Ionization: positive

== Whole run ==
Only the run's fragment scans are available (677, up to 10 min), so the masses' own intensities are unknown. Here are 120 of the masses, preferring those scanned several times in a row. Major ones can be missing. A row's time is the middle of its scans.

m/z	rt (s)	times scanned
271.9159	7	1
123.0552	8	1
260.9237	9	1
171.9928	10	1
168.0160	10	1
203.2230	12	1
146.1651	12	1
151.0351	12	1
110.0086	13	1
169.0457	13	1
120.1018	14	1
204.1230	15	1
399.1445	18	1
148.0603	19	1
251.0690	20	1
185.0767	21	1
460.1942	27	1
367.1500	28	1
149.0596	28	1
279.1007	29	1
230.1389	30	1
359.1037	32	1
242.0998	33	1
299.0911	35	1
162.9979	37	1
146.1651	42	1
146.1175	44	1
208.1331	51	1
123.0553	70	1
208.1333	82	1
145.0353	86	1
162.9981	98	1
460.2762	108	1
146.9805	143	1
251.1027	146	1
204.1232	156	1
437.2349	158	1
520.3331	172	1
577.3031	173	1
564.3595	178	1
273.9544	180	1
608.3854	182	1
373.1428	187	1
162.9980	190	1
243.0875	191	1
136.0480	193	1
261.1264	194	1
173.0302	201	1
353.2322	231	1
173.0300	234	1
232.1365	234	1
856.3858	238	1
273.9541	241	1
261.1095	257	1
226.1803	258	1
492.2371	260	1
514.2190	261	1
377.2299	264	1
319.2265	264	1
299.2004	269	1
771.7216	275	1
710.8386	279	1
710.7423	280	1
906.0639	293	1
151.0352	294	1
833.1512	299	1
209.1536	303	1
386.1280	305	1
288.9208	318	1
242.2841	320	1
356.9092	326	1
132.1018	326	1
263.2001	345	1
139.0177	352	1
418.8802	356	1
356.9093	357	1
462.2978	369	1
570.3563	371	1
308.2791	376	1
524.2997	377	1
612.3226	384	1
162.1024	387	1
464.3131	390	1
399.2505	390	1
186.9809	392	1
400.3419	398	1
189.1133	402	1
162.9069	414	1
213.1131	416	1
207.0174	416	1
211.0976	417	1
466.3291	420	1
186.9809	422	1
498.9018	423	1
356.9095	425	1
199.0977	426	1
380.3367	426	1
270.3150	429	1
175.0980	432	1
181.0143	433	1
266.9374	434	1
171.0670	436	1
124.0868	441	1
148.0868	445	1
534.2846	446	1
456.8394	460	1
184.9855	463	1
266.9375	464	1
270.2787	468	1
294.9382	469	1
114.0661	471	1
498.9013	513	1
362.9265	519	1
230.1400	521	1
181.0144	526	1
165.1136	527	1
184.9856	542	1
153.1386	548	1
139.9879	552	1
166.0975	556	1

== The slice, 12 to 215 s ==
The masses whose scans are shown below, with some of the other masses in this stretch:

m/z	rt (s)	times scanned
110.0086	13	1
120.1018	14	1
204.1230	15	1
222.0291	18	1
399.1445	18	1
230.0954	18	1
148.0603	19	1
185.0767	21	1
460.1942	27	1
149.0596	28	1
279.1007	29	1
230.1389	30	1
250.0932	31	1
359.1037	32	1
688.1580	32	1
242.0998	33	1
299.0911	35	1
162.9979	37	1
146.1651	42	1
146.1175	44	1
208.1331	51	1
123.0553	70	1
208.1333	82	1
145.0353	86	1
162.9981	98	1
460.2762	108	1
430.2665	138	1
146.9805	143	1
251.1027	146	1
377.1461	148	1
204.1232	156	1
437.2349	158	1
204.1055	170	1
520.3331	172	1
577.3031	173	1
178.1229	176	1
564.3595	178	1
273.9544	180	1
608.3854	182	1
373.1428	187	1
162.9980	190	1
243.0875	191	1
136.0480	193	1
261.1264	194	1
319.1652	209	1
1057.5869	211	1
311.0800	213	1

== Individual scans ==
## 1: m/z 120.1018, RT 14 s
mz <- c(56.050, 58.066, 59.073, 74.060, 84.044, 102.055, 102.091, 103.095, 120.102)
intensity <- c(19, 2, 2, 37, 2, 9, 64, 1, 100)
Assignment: The ion is C5H14NO2+. (p = 0.99).
Annotated peaks:
- 56.050 = C3H6N+
- 74.060 = C3H8NO+ (C2H6O lost)
- 102.091 = C5H12NO+ (H2O lost)
- 120.102 = C5H14NO2+ precursor

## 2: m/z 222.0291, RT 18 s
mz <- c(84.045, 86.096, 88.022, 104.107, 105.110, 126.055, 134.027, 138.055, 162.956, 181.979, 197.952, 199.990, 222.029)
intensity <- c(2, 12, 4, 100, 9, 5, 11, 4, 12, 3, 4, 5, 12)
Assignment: The ion is C5H14KNO4P+. This ion alone may not settle the call. (p = 0.97).
Annotated peaks:
- 86.096 = C5H12N+
- 104.107 = C5H14NO+
- 162.956 = C2H5KO4P+ (C3H9N lost)
- 222.029 = C5H14KNO4P+ precursor

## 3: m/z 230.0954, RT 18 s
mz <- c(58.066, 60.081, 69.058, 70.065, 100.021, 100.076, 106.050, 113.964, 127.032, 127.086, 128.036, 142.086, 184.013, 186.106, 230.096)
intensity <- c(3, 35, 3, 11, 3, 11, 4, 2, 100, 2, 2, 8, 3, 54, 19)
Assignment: Ergothioneine, C9H16N3O2S, [M]+, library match (level 2). SMILES C[N+](C)(C)C(Cc1c[nH]c(=S)[nH]1)C(=O)O.
Annotated peaks:
- 60.081 = C3H10N+ protonated trimethylamine
- 127.032 = C5H7N2S+
- 186.106 = C8H16N3S+ (CO2 lost)
- 230.096 = C9H16N3O2S+ precursor

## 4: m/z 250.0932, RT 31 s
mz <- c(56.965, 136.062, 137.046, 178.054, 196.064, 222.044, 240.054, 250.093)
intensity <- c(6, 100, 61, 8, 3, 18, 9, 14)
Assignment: The ion is C10H12N5O3+. This ion alone may not settle the call. (p = 0.96).
Annotated peaks:
- 136.062 = C5H6N5+
- 137.046 = C5H5N4O+
- 250.093 = C10H12N5O3+ precursor

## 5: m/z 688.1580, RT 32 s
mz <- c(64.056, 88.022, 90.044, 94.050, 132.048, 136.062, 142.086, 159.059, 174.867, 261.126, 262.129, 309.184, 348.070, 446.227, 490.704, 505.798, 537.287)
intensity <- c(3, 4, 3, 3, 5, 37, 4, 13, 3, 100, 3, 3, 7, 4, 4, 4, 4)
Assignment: Best structure, with high confidence: 3'-Dephosphocoenzyme A, CC(C)(COP(=O)(O)OP(=O)(O)OCC1OC(n2cnc3c(N)ncnc32)C(O)C1O)C(O)C(=O)NCCC(=O)NCCS (C21H35N7O13P2S, [M+H]+). (p = 0.97).
Annotated peaks:
- 132.048 = C5H10NOS+ (piece *CCC(=O)NCCS)
- 136.062 = C5H6N5+ protonated adenine
- 142.086 = C7H12NO2+
- 159.059 = C6H11N2OS+
Structure candidates for C21H35N7O13P2S [M+H]+, most likely first:
- 3'-Dephosphocoenzyme A, CC(C)(COP(=O)(O)OP(=O)(O)OCC1OC(n2cnc3c(N)ncnc32)C(O)C1O)C(O)C(=O)NCCC(=O)NCCS, p=0.97
- none of these, p=0.03

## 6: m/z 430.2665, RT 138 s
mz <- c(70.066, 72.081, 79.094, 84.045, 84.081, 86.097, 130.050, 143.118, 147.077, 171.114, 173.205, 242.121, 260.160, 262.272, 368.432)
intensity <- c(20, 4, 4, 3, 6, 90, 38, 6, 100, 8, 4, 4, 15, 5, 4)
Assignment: Ion C19H36N5O6+, likely [M+H]+ of C19H35N5O6; structure open. (p = 0.97).
Annotated peaks:
- 70.066 = C4H8N+
- 84.081 = C5H10N+
- 86.097 = C5H12N+
- 130.050 = C5H8NO3+
- 143.118 = C7H15N2O+
- 147.077 = C5H11N2O3+
- 171.114 = C8H15N2O2+
- 260.160 = C11H22N3O4+

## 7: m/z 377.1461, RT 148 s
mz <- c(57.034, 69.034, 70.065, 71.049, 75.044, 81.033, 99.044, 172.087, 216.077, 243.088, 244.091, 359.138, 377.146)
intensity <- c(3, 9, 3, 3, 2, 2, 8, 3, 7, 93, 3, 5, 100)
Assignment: C17H20N4O6, seen as [M+H]+. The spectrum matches Riboflavin, Cc1cc2nc3c(O)nc(=O)nc-3n(CC(O)C(O)C(O)CO)c2cc1C (MSI level 2).
Annotated peaks:
- 57.034 = C3H5O+
- 69.034 = C4H5O+
- 71.049 = C4H7O+
- 75.044 = C3H7O2+
- 81.033 = C5H5O+
- 99.044 = C5H7O2+
- 172.087 = C10H10N3+
- 216.077 = C11H10N3O2+
- 243.088 = C12H11N4O2+ (piece *n1c2nc(=O)nc(O)c-2nc2cc(C)c(C)cc21)
- 377.146 = C17H21N4O6+ precursor

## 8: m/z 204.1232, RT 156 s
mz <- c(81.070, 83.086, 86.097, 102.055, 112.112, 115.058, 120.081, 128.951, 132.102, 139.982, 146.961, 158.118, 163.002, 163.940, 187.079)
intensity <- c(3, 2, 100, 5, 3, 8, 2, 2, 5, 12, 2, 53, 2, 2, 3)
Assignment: The ion is C9H18NO4+. (p = 1.00).
Annotated peaks:
- 86.097 = C5H12N+
- 102.055 = C4H8NO2+
- 132.102 = C6H14NO2+ (C3H4O2 lost)
- 158.118 = C8H16NO2+ (CH2O2 lost)

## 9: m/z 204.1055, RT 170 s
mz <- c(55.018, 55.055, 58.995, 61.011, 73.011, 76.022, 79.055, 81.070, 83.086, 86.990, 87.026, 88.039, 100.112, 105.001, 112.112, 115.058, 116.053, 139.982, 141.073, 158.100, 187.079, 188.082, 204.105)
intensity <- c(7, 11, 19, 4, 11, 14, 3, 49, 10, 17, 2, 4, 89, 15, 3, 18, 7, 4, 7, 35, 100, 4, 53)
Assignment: Ion C9H18NO2S+, likely [M+H]+ of C9H17NO2S; structure open. (p = 1.00). Class: Carboxylic acids and derivatives.
Annotated peaks:
- 55.018 = C3H3O+
- 55.055 = C4H7+
- 58.995 = C2H3S+
- 61.011 = C2H5S+
- 73.011 = C3H5S+
- 76.022 = C2H6NS+
- 81.070 = C6H9+
- 83.086 = C6H11+
- 86.990 = C3H3OS+
- 88.039 = C3H6NO2+
- 100.112 = C6H14N+
- 105.001 = C3H5O2S+ (C6H13N lost)
- 115.058 = C6H11S+ (C3H7NO2 lost)
- 116.053 = C5H10NS+ (C4H8O2 lost)
- 141.073 = C8H13S+ (CH5NO2 lost)
- 158.100 = C8H16NS+ (CH2O2 lost)
- 187.079 = C9H15O2S+ (NH3 lost)
- 204.105 = C9H18NO2S+ precursor
Structure candidates for C9H17NO2S [M+H]+, most likely first:
- 2-pentyl-1,3-thiazolidine-4-carboxylic acid, CCCCCC1NC(C(=O)O)CS1, p=0.27
- 2-pentan-2-yl-1,3-thiazolidine-4-carboxylic acid, CCCC(C)C1NC(C(=O)O)CS1, p=0.12
- CC(C)CCC1NC(C(=O)O)CS1 (in silico), p=0.04
- CCC(C)CC1NC(C(=O)O)CS1 (in silico), p=0.03
- none of these, p=0.54

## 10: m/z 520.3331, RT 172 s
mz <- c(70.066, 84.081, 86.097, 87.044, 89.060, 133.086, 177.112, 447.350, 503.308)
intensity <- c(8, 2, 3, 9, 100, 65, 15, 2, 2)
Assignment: The ion is C22H50NO12+. (p = 0.98).
Annotated peaks:
- 87.044 = C4H7O2+
- 89.060 = C4H9O2+
- 133.086 = C6H13O3+
- 177.112 = C8H17O4+

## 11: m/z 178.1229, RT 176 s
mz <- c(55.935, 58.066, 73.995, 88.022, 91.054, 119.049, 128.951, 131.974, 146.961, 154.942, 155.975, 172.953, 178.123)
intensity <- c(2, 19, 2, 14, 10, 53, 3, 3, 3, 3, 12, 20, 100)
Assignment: The ion is C11H16NO+. (p = 1.00).
Annotated peaks:
- 58.066 = C3H8N+
- 91.054 = C7H7+ (C4H9NO lost)
- 119.049 = C8H7O+ (C3H9N lost)
- 178.123 = C11H16NO+ precursor
Structure candidates for C11H16NO [M]+, most likely first:
- (2-formylphenyl)methyl-trimethylazanium, C[N+](C)(C)Cc1ccccc1C=O, p=0.14
- trimethyl(phenacyl)azanium, C[N+](C)(C)CC(=O)c1ccccc1, p=0.14
- (3-formylphenyl)methyl-trimethylazanium, C[N+](C)(C)Cc1cccc(C=O)c1, p=0.11
- (4-formylphenyl)methyl-trimethylazanium, C[N+](C)(C)Cc1ccc(C=O)cc1, p=0.05
- none of these, p=0.56

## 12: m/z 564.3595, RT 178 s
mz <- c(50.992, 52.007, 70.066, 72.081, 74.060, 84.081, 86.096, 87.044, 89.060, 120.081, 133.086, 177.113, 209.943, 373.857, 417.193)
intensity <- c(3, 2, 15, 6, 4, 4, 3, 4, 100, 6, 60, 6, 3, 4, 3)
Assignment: Best structure, with high confidence: dodecaethylene glycol, OCCOCCOCCOCCOCCOCCOCCOCCOCCOCCOCCOCCO (C24H50O13, [M+NH4]+). (p = 0.94).
Annotated peaks:
- 87.044 = C4H7O2+
- 89.060 = C4H9O2+ (piece *CCOCCO)
- 133.086 = C6H13O3+ (piece *CCOCCOCCO)
- 177.113 = C8H17O4+ (piece *CCOCCOCCOCCO)
Structure candidates for C24H50O13 [M+NH4]+, most likely first:
- dodecaethylene glycol, OCCOCCOCCOCCOCCOCCOCCOCCOCCOCCOCCOCCO, p=0.94
- none of these, p=0.06

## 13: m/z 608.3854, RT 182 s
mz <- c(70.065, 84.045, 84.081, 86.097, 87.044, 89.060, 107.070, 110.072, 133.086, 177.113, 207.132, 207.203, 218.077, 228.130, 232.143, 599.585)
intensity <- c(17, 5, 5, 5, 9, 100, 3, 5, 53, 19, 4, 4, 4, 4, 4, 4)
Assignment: Best structure, with high confidence: HO-PEG13-OH, OCCOCCOCCOCCOCCOCCOCCOCCOCCOCCOCCOCCOCCO (C26H54O14, [M+NH4]+). (p = 0.94).
Annotated peaks:
- 87.044 = C4H7O2+
- 89.060 = C4H9O2+ (piece *CCOCCO)
- 133.086 = C6H13O3+ (piece *CCOCCOCCO)
- 177.113 = C8H17O4+ (piece *CCOCCOCCOCCO)
Structure candidates for C26H54O14 [M+NH4]+, most likely first:
- HO-PEG13-OH, OCCOCCOCCOCCOCCOCCOCCOCCOCCOCCOCCOCCOCCO, p=0.94
- none of these, p=0.06

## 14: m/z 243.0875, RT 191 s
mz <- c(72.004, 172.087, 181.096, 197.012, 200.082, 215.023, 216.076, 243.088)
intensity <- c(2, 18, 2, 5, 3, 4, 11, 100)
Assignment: Best structure, with high confidence: lumichrome, Cc1cc2nc3[nH]c(=O)[nH]c(=O)c3nc2cc1C (C12H10N4O2, [M+H]+). (p = 0.91). Class: Pteridines and derivatives.
Annotated peaks:
- 172.087 = C10H10N3+ (C2HNO2 lost)
- 200.082 = C11H10N3O+ (HNCO lost)
- 216.076 = C11H10N3O2+ (HCN lost)
- 243.088 = C12H11N4O2+ precursor
Structure candidates for C12H10N4O2 [M+H]+, most likely first:
- lumichrome, Cc1cc2nc3[nH]c(=O)[nH]c(=O)c3nc2cc1C, p=0.91
- none of these, p=0.09

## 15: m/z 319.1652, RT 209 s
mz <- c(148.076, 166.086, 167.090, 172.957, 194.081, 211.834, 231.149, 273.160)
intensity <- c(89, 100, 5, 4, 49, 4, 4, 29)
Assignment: Ion C17H23N2O4+, likely [M+H]+ of C17H22N2O4; structure open. (p = 0.95).
Annotated peaks:
- 148.076 = C9H10NO+
- 166.086 = C9H12NO2+
- 194.081 = C10H12NO3+
- 231.149 = C14H19N2O+ (C3H4O3 lost)
- 273.160 = C16H21N2O2+ (CH2O2 lost)

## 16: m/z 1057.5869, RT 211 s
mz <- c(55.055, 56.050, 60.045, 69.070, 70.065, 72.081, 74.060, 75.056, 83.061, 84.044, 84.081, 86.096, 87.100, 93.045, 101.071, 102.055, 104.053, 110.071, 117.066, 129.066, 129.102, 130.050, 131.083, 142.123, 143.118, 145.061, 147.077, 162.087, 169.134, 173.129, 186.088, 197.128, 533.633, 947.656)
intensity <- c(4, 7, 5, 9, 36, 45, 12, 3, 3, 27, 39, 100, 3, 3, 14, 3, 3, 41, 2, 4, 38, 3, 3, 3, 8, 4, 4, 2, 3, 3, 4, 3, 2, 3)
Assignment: By mass alone: 143.118 C7H15N2O+, 129.102 C6H13N2O+, 110.071 C5H8N3+, 101.071 C4H9N2O+, 86.096 C5H12N+, 84.081 C5H10N+, 84.044 C4H6NO+, 74.060 C3H8NO+, 72.081 C4H10N+, 70.065 C4H8N+, 69.070 C5H9+, 56.050 C3H6N+.

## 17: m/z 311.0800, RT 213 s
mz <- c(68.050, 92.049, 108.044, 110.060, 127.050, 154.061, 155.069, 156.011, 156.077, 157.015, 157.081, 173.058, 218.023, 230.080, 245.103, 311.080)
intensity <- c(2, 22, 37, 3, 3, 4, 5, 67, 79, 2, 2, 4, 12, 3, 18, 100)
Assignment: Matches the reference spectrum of Sulfadimethoxine. Formula C12H14N4O4S, ion [M+H]+, structure COc1cc(NS(=O)(=O)c2ccc(N)cc2)nc(OC)n1. Could also be Sulfadoxine (COc1ncnc(NS(=O)(=O)c2ccc(N)cc2)c1OC).
Annotated peaks:
- 92.049 = C6H6N+
- 108.044 = C6H6NO+
- 110.060 = C6H8NO+
- 127.050 = C5H7N2O2+
- 154.061 = C6H8N3O2+
- 156.011 = C6H6NO2S+
- 156.077 = C6H10N3O2+
- 218.023 = C6H8N3O4S+ (C6H7N lost)
- 245.103 = C12H13N4O2+ (H2O2S lost)
- 311.080 = C12H15N4O4S+ precursor

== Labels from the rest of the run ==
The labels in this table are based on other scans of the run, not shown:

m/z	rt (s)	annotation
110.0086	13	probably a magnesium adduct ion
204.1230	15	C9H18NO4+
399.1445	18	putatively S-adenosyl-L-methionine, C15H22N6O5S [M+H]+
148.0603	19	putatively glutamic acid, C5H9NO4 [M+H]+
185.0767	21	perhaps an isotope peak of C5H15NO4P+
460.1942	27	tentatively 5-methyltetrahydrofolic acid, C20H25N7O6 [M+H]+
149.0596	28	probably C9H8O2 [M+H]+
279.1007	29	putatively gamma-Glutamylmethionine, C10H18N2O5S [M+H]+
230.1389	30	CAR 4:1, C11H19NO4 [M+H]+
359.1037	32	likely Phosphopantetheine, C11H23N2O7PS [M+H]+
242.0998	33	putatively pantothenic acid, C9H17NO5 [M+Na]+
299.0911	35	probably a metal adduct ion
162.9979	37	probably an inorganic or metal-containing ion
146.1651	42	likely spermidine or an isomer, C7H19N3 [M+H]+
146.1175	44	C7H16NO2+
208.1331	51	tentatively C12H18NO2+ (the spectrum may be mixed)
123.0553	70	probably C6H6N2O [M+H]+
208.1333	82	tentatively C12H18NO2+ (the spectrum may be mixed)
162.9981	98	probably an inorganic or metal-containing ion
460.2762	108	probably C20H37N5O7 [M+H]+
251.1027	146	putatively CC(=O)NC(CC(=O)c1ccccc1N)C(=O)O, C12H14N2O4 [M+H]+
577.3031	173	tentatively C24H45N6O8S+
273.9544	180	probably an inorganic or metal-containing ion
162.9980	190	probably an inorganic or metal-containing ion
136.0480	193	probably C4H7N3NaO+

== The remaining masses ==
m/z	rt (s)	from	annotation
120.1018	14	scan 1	C5H14NO2+
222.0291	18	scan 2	probably C5H14KNO4P+
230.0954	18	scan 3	putatively Ergothioneine, C9H16N3O2S [M]+
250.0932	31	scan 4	probably C10H12N5O3+
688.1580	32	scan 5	3'-Dephosphocoenzyme A, C21H35N7O13P2S [M+H]+
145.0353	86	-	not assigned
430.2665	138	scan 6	probably C19H35N5O6 [M+H]+
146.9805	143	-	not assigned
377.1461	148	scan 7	putatively Riboflavin, C17H20N4O6 [M+H]+
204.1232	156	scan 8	C9H18NO4+
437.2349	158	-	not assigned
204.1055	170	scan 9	probably C9H17NO2S [M+H]+
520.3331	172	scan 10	C22H50NO12+
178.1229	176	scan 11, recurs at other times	C11H16NO+ (perhaps background, or a peak's tail)
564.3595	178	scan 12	dodecaethylene glycol, C24H50O13 [M+NH4]+, usually a lab contaminant
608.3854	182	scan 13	HO-PEG13-OH, C26H54O14 [M+NH4]+, usually a lab contaminant
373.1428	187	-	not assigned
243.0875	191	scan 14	lumichrome, C12H10N4O2 [M+H]+
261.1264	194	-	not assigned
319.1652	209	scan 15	probably C17H22N2O4 [M+H]+
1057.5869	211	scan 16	not assigned
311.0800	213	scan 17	putatively Sulfadimethoxine or an isomer, C12H14N4O4S [M+H]+, often an added standard